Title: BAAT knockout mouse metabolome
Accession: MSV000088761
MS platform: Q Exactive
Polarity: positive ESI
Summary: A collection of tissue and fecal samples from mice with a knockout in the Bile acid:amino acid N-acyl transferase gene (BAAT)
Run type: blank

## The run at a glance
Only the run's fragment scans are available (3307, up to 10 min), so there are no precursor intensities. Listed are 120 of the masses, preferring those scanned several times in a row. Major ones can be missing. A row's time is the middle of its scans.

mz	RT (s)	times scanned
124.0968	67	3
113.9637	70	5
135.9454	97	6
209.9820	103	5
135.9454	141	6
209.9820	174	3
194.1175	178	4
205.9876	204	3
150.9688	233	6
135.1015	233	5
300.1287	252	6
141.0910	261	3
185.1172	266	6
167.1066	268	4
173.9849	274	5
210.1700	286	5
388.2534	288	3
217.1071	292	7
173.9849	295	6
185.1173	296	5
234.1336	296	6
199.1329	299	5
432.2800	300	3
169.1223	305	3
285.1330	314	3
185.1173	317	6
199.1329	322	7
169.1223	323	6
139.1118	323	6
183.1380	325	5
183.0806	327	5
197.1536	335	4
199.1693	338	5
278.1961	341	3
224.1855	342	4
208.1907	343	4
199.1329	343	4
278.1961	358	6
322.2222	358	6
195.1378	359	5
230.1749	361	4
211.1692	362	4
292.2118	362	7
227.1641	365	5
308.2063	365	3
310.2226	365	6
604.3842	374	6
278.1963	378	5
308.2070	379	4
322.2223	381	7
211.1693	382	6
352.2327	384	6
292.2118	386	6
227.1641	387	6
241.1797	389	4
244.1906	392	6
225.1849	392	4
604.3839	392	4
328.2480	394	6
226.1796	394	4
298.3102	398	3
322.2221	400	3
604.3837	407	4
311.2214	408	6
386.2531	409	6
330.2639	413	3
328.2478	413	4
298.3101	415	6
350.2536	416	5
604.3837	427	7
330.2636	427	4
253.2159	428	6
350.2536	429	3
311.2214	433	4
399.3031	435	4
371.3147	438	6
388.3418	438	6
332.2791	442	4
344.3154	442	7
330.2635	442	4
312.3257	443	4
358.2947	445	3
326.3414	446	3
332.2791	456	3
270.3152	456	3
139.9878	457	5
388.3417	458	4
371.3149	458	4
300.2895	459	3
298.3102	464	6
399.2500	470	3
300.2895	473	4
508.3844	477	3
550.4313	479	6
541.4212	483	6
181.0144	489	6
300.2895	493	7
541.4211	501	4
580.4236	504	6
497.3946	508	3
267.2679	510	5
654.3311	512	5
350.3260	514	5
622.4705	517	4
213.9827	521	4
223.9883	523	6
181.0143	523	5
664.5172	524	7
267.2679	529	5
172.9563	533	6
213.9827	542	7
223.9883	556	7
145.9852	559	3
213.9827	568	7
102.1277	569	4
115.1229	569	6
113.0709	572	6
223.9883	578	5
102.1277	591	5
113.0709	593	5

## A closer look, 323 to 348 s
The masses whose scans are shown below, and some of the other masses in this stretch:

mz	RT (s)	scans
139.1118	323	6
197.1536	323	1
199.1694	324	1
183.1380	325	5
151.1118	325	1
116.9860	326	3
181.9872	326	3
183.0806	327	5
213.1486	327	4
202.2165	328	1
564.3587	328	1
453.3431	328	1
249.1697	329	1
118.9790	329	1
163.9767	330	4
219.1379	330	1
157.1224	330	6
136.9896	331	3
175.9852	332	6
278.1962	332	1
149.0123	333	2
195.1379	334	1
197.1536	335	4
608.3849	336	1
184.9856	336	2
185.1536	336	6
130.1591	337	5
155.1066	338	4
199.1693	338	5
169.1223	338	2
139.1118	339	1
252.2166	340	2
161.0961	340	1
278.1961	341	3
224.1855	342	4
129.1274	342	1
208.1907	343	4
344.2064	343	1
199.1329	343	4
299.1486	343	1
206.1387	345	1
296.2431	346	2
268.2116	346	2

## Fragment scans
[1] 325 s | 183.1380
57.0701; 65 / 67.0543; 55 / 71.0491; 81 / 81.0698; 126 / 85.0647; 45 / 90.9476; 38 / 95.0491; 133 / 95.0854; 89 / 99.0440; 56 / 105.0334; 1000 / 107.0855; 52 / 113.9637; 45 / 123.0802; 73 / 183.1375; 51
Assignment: Likely formula C11H18O2 ([M+H]+, ion C11H19O2+). Much of the strong signal is not assigned to this ion.

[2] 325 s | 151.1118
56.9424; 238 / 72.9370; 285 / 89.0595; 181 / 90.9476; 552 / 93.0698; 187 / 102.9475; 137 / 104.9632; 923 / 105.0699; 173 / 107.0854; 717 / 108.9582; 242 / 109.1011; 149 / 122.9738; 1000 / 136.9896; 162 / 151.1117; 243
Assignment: Best ion formula, uncertain: C10H15O+. Much of the strong signal is not assigned to this ion.

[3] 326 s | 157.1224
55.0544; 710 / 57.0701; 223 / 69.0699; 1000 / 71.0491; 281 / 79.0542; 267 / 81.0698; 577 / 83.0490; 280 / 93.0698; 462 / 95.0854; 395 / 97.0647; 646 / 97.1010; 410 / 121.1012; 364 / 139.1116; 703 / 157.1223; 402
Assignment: Likely formula C9H16O2 ([M+H]+, ion C9H17O2+). Likely class: Lactones.
Peaks: m/z 55.0544 C4H7+; m/z 57.0701 C4H9+; m/z 69.0699 C5H9+; m/z 71.0491 C4H7O+; m/z 79.0542 C6H7+; m/z 81.0698 C6H9+; m/z 83.0490 C5H7O+; m/z 93.0698 C7H9+; m/z 95.0854 C7H11+; m/z 97.0647 C6H9O+; m/z 97.1010 C7H13+; m/z 121.1012 C9H13+; m/z 139.1116 C9H15O+; m/z 157.1223 precursor
Chance of each structure for C9H16O2 [M+H]+: 0.07 Hept-trans-2-en-1-yl acetate, CCCCC=CCOC(C)=O; 0.06 hex-2-en-1-yl propanoate, CCCC=CCOC(=O)CC; 0.04 Delta-nonalactone, CCCCC1CCCC(=O)O1; 0.03 Allyl hexanoate, C=CCOC(=O)CCCCC; 0.80 none of these

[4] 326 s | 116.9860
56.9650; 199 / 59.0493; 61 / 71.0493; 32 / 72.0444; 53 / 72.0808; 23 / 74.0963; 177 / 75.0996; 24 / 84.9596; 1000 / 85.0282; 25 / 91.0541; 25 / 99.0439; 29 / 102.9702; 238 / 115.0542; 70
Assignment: Likely inorganic or metal-containing ion.

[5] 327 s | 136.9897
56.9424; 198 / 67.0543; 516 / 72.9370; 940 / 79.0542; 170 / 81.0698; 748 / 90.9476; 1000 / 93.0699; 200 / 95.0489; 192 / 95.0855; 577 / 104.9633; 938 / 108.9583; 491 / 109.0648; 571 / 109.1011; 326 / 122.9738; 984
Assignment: Likely inorganic or metal-containing ion.

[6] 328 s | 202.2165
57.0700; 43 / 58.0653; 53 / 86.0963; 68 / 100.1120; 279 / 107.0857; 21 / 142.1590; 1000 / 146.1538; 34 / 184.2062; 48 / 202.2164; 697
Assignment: Likely formula C12H27NO ([M+H]+, ion C12H28NO+).
Peaks: m/z 57.0700 C4H9+; m/z 58.0653 C3H8N+; m/z 86.0963 C5H12N+; m/z 100.1120 C6H14N+; m/z 142.1590 C9H20N+; m/z 184.2062 C12H26N+; m/z 202.2164 precursor
Chance of each structure for C12H27NO [M+H]+: 0.16 4-(dibutylamino)butan-2-ol, CCCCN(CCCC)CCC(C)O (in silico); 0.84 none of these

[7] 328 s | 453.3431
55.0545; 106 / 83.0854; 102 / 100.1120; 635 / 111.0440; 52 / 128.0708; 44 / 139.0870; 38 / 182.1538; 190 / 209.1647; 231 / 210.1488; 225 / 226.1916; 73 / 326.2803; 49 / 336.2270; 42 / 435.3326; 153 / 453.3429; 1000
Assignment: Composition C24H45N4O4+; not identified further. Likely class: Lactams.
Peaks: m/z 55.0545 C4H7+; m/z 83.0854 C6H11+; m/z 100.1120 C6H14N+; m/z 111.0440 C6H7O2+; m/z 128.0708 C6H10NO2+; m/z 139.0870 C7H11N2O+; m/z 182.1538 C11H20NO+; m/z 209.1647 C12H21N2O+; m/z 210.1488 C12H20NO2+; m/z 226.1916 C12H24N3O+; m/z 326.2803 C18H36N3O2+; m/z 336.2270 C18H30N3O3+; m/z 435.3326 C24H43N4O3+; m/z 453.3429 precursor

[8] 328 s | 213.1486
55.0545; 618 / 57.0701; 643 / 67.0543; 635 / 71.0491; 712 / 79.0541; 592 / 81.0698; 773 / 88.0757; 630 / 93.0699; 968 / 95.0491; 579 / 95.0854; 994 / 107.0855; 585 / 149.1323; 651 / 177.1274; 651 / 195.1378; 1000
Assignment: Likely formula C12H20O3 ([M+H]+, ion C12H21O3+).
Peaks: m/z 55.0545 C4H7+; m/z 57.0701 C4H9+; m/z 67.0543 C5H7+; m/z 71.0491 C4H7O+; m/z 79.0541 C6H7+; m/z 81.0698 C6H9+; m/z 93.0699 C7H9+; m/z 95.0491 C6H7O+; m/z 95.0854 C7H11+; m/z 107.0855 C8H11+; m/z 149.1323 C11H17+; m/z 177.1274 C12H17O+; m/z 195.1378 C12H19O2+

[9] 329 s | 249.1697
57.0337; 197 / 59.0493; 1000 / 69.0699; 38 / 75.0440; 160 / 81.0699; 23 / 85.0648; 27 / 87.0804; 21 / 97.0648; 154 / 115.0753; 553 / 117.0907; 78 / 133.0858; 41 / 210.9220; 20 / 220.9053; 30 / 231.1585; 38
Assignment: Likely formula C12H24O5 ([M+H]+, ion C12H25O5+). Likely class: Organooxygen compounds.
Peaks: m/z 57.0337 C3H5O+; m/z 59.0493 C3H7O+; m/z 75.0440 C3H7O2+; m/z 97.0648 C6H9O+; m/z 115.0753 C6H11O2+; m/z 117.0907 C6H13O2+; m/z 133.0858 C6H13O3+

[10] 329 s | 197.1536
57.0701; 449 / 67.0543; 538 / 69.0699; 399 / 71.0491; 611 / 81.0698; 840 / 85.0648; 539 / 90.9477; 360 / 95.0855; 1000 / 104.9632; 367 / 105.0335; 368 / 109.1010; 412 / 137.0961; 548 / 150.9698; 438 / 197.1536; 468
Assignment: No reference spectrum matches. Formula: undetermined. Low-mass fragments fit 137.0961 C9H13O+, 109.1010 C8H13+, 95.0855 C7H11+, 85.0648 C5H9O+, 81.0698 C6H9+, 71.0491 C4H7O+, 69.0699 C5H9+, 67.0543 C5H7+, 57.0701 C4H9+.

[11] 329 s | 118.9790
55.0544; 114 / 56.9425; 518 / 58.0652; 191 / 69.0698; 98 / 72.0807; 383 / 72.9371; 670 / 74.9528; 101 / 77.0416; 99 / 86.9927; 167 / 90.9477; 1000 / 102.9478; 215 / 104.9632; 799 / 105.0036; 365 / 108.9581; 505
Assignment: Likely inorganic or metal-containing ion.

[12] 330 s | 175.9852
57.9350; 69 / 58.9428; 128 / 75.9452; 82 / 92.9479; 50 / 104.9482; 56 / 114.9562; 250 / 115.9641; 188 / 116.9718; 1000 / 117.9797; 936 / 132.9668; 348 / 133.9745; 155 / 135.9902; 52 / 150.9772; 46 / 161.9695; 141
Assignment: Likely inorganic or metal-containing ion.

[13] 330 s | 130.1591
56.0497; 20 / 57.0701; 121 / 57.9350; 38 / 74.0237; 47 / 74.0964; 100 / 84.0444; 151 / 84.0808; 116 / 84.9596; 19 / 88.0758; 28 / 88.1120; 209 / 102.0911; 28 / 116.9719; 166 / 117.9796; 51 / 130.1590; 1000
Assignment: Composition C8H20N+; not identified further. May be an in-source fragment.

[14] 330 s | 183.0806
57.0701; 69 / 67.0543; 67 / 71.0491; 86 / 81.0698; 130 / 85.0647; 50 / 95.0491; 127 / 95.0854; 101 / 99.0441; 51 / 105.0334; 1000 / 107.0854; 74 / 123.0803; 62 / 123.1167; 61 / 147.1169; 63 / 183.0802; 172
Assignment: Likely Benzophenone, O=C(c1ccccc1)c1ccccc1 (C13H10O, [M+H]+).
Peaks: m/z 67.0543 C5H7+; m/z 95.0491 C6H7O+; m/z 105.0334 C7H5O+ benzoyl; m/z 183.0802 precursor
Chance of each structure for C13H10O [M+H]+: 0.78 Benzophenone, O=C(c1ccccc1)c1ccccc1; 0.04 C=C1C=CC=C1C(=O)c1ccccc1 (in silico); 0.18 none of these

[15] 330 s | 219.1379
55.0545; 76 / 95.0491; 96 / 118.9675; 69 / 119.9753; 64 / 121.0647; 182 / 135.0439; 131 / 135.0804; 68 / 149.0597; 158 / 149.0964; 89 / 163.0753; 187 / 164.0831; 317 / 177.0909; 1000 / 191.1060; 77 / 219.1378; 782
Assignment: Composition C14H19O2+; not identified further.
Peaks: m/z 55.0545 C4H7+; m/z 95.0491 C6H7O+; m/z 121.0647 C8H9O+; m/z 135.0439 C8H7O2+; m/z 135.0804 C9H11O+; m/z 149.0597 C9H9O2+; m/z 149.0964 C10H13O+; m/z 163.0753 C10H11O2+; m/z 164.0831 C10H12O2+•; m/z 177.0909 C11H13O2+; m/z 191.1060 C12H15O2+; m/z 219.1378 precursor

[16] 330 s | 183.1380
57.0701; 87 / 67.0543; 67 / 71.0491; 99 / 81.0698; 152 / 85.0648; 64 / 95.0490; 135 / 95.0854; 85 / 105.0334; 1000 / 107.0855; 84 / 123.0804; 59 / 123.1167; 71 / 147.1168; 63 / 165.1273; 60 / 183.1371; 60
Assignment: Likely formula C11H18O2 ([M+H]+, ion C11H19O2+). Much of the strong signal is not assigned to this ion.

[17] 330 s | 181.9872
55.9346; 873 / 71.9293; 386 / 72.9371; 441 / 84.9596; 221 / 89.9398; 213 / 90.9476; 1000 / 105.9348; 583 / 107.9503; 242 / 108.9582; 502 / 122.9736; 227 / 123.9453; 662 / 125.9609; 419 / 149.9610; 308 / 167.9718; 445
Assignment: Likely inorganic or metal-containing ion.

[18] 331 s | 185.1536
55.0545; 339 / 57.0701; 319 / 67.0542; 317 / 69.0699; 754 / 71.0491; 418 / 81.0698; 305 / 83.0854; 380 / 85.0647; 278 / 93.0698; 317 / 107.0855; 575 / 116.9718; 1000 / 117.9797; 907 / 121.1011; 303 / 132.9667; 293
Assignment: Likely formula C11H20O2 ([M+H]+, ion C11H21O2+).
Peaks: m/z 55.0545 C4H7+; m/z 57.0701 C4H9+; m/z 67.0542 C5H7+; m/z 69.0699 C5H9+; m/z 71.0491 C4H7O+; m/z 81.0698 C6H9+; m/z 83.0854 C6H11+; m/z 85.0647 C5H9O+; m/z 93.0698 C7H9+; m/z 107.0855 C8H11+; m/z 121.1011 C9H13+

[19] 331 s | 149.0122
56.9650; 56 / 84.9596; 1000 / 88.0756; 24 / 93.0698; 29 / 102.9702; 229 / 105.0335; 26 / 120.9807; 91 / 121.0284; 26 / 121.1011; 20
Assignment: Probably not a sample metabolite as such: calcium adduct ion, CaC3H9O4+.

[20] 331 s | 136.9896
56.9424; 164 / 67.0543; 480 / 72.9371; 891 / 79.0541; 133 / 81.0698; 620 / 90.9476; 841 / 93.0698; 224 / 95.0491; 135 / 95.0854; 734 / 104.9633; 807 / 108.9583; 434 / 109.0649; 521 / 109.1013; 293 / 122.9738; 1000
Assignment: Likely inorganic or metal-containing ion.

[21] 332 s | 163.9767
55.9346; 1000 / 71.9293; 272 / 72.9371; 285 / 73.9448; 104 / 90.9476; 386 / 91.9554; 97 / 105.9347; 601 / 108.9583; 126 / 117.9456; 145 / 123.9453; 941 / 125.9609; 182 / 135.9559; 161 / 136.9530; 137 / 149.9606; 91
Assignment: Likely inorganic or metal-containing ion.

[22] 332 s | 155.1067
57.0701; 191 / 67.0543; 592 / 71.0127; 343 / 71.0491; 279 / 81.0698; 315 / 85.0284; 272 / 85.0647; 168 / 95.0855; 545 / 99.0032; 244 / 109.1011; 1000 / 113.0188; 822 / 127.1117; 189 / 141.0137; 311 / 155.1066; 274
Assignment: Likely formula C9H14O2 ([M+H]+, ion C9H15O2+).
Peaks: m/z 57.0701 C4H9+; m/z 67.0543 C5H7+; m/z 71.0127 C3H3O2+; m/z 71.0491 C4H7O+; m/z 81.0698 C6H9+; m/z 85.0284 C4H5O2+; m/z 85.0647 C5H9O+; m/z 95.0855 C7H11+; m/z 109.1011 C8H13+; m/z 127.1117 C8H15O+; m/z 155.1066 precursor
Chance of each structure for C9H14O2 [M+H]+: 0.15 5-pent-1-enyloxolan-2-one, CCCC=CC1CCC(=O)O1; 0.85 none of these

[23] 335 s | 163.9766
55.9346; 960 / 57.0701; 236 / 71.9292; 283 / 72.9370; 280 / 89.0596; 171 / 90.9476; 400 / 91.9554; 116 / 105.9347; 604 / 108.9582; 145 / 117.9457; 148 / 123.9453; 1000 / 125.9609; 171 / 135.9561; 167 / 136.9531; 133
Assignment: Likely inorganic or metal-containing ion.

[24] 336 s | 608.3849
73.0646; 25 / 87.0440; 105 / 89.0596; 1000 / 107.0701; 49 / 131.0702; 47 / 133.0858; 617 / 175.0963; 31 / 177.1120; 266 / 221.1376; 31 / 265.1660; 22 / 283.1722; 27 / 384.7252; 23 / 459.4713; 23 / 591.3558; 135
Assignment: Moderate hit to HO-PEG13-OH, OCCOCCOCCOCCOCCOCCOCCOCCOCCOCCOCCOCCOCCO; C26H54O14 as [M+NH4]+. The formula is firmer than the structure.
Peaks: m/z 73.0646 C4H9O+; m/z 87.0440 C4H7O2+; m/z 89.0596 C4H9O2+; m/z 133.0858 C6H13O3+; m/z 177.1120 C8H17O4+; m/z 221.1376 C10H21O5+

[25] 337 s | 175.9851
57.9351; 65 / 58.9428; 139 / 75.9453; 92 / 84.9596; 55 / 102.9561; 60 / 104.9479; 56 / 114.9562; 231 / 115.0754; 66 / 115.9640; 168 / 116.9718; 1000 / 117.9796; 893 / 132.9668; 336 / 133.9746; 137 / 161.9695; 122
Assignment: Likely inorganic or metal-containing ion.

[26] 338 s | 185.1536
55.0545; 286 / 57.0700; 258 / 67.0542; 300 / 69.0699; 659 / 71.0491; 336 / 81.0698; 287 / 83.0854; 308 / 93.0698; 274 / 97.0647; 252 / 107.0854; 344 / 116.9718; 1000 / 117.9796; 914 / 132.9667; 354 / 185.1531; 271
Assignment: Likely formula C11H20O2 ([M+H]+, ion C11H21O2+).
Peaks: m/z 55.0545 C4H7+; m/z 57.0700 C4H9+; m/z 67.0542 C5H7+; m/z 69.0699 C5H9+; m/z 71.0491 C4H7O+; m/z 81.0698 C6H9+; m/z 83.0854 C6H11+; m/z 93.0698 C7H9+; m/z 97.0647 C6H9O+; m/z 107.0854 C8H11+; m/z 185.1531 precursor

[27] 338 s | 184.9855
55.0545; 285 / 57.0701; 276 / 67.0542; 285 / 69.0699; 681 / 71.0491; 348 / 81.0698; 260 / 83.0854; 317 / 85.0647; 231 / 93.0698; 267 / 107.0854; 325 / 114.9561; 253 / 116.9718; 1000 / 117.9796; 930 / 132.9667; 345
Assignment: Likely inorganic or metal-containing ion. This scan alone may not settle the call.

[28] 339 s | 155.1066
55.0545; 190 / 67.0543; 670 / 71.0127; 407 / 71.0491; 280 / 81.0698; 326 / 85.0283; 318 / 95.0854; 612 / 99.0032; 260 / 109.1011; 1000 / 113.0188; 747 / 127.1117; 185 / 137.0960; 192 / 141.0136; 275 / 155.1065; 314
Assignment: Likely formula C9H14O2 ([M+H]+, ion C9H15O2+).
Peaks: m/z 55.0545 C4H7+; m/z 67.0543 C5H7+; m/z 71.0127 C3H3O2+; m/z 71.0491 C4H7O+; m/z 81.0698 C6H9+; m/z 85.0283 C4H5O2+; m/z 95.0854 C7H11+; m/z 109.1011 C8H13+; m/z 127.1117 C8H15O+; m/z 137.0960 C9H13O+; m/z 155.1065 precursor
Chance of each structure for C9H14O2 [M+H]+: 0.15 5-pent-1-enyloxolan-2-one, CCCC=CC1CCC(=O)O1; 0.85 none of these

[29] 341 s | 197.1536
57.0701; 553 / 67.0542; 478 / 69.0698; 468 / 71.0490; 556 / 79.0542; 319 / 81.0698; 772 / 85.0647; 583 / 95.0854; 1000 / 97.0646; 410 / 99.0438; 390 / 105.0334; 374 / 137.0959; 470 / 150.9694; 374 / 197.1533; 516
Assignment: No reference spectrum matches. Formula: undetermined. Low-mass fragments fit 137.0959 C9H13O+, 99.0438 C5H7O2+, 97.0646 C6H9O+, 95.0854 C7H11+, 85.0647 C5H9O+, 81.0698 C6H9+, 79.0542 C6H7+, 71.0490 C4H7O+, 69.0698 C5H9+, 67.0542 C5H7+, 57.0701 C4H9+.

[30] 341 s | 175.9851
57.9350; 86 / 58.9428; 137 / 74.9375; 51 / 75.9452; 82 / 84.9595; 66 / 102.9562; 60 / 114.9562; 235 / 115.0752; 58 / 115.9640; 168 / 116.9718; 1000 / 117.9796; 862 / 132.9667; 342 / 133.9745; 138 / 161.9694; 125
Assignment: Likely inorganic or metal-containing ion.

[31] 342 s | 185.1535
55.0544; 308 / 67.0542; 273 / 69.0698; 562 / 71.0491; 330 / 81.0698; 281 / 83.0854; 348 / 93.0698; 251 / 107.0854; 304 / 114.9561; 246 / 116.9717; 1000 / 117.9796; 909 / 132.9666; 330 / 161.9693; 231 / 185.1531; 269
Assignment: Likely formula C11H20O2 ([M+H]+, ion C11H21O2+).
Peaks: m/z 55.0544 C4H7+; m/z 67.0542 C5H7+; m/z 69.0698 C5H9+; m/z 71.0491 C4H7O+; m/z 81.0698 C6H9+; m/z 83.0854 C6H11+; m/z 93.0698 C7H9+; m/z 107.0854 C8H11+; m/z 185.1531 precursor

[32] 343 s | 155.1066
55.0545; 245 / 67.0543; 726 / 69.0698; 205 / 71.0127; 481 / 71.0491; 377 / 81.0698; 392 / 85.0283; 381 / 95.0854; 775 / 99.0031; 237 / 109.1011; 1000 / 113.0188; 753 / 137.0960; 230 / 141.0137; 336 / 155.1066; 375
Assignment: Composition C9H15O2+; not identified further.
Peaks: m/z 55.0545 C4H7+; m/z 67.0543 C5H7+; m/z 69.0698 C5H9+; m/z 71.0127 C3H3O2+; m/z 71.0491 C4H7O+; m/z 81.0698 C6H9+; m/z 85.0283 C4H5O2+; m/z 95.0854 C7H11+; m/z 109.1011 C8H13+; m/z 137.0960 C9H13O+; m/z 155.1066 precursor

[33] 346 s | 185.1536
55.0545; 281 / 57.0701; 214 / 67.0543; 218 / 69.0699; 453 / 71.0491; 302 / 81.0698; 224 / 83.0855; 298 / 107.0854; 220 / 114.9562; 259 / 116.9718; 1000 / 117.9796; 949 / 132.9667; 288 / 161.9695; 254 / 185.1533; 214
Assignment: Likely formula C11H20O2 ([M+H]+, ion C11H21O2+).
Peaks: m/z 55.0545 C4H7+; m/z 57.0701 C4H9+; m/z 67.0543 C5H7+; m/z 69.0699 C5H9+; m/z 71.0491 C4H7O+; m/z 81.0698 C6H9+; m/z 83.0855 C6H11+; m/z 107.0854 C8H11+; m/z 185.1533 precursor

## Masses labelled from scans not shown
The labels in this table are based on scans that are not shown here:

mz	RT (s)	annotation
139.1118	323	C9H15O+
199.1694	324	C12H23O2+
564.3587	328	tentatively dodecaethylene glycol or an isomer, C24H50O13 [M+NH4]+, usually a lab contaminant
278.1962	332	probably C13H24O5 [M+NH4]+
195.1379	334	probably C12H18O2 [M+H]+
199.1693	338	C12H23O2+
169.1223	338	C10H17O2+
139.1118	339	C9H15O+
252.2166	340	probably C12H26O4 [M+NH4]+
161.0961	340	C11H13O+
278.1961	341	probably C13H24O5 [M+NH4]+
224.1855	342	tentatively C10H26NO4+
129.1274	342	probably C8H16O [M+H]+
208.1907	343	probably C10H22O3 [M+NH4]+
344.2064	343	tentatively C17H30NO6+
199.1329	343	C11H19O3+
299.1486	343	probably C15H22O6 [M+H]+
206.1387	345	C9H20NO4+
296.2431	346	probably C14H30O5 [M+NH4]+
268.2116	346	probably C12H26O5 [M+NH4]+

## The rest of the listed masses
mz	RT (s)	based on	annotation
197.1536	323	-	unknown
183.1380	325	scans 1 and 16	probably C11H18O2 [M+H]+ (the spectrum may be mixed)
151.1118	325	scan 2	tentatively C10H15O+ (the spectrum may be mixed)
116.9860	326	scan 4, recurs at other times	probably an inorganic or metal-containing ion (perhaps background, or a peak's tail)
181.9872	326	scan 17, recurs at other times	probably an inorganic or metal-containing ion (perhaps background, or a peak's tail)
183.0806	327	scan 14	likely Benzophenone, C13H10O [M+H]+, usually a lab contaminant
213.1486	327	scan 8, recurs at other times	probably C12H20O3 [M+H]+ (perhaps background, or a peak's tail)
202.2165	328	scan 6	probably C12H27NO [M+H]+
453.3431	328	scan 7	C24H45N4O4+
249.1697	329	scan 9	probably C12H24O5 [M+H]+
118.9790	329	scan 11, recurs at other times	probably an inorganic or metal-containing ion (perhaps background, or a peak's tail)
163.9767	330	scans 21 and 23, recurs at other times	probably an inorganic or metal-containing ion (perhaps background, or a peak's tail)
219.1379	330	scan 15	C14H19O2+
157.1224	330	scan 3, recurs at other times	probably C9H16O2 [M+H]+ (perhaps background, or a peak's tail)
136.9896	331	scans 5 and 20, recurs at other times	probably an inorganic or metal-containing ion (perhaps background, or a peak's tail)
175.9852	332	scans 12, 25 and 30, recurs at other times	probably an inorganic or metal-containing ion (perhaps background, or a peak's tail)
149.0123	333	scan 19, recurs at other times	probably a calcium adduct ion (perhaps background, or a peak's tail)
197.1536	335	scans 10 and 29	unknown
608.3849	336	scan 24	tentatively HO-PEG13-OH or an isomer, C26H54O14 [M+NH4]+, usually a lab contaminant
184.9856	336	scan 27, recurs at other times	probably an inorganic or metal-containing ion (perhaps background, or a peak's tail)
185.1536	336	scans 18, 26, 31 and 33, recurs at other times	probably C11H20O2 [M+H]+ (perhaps background, or a peak's tail)
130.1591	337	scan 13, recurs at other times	probably C8H20N+ (perhaps background, or a peak's tail)
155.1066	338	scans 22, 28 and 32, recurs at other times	probably C9H14O2 [M+H]+ (perhaps background, or a peak's tail)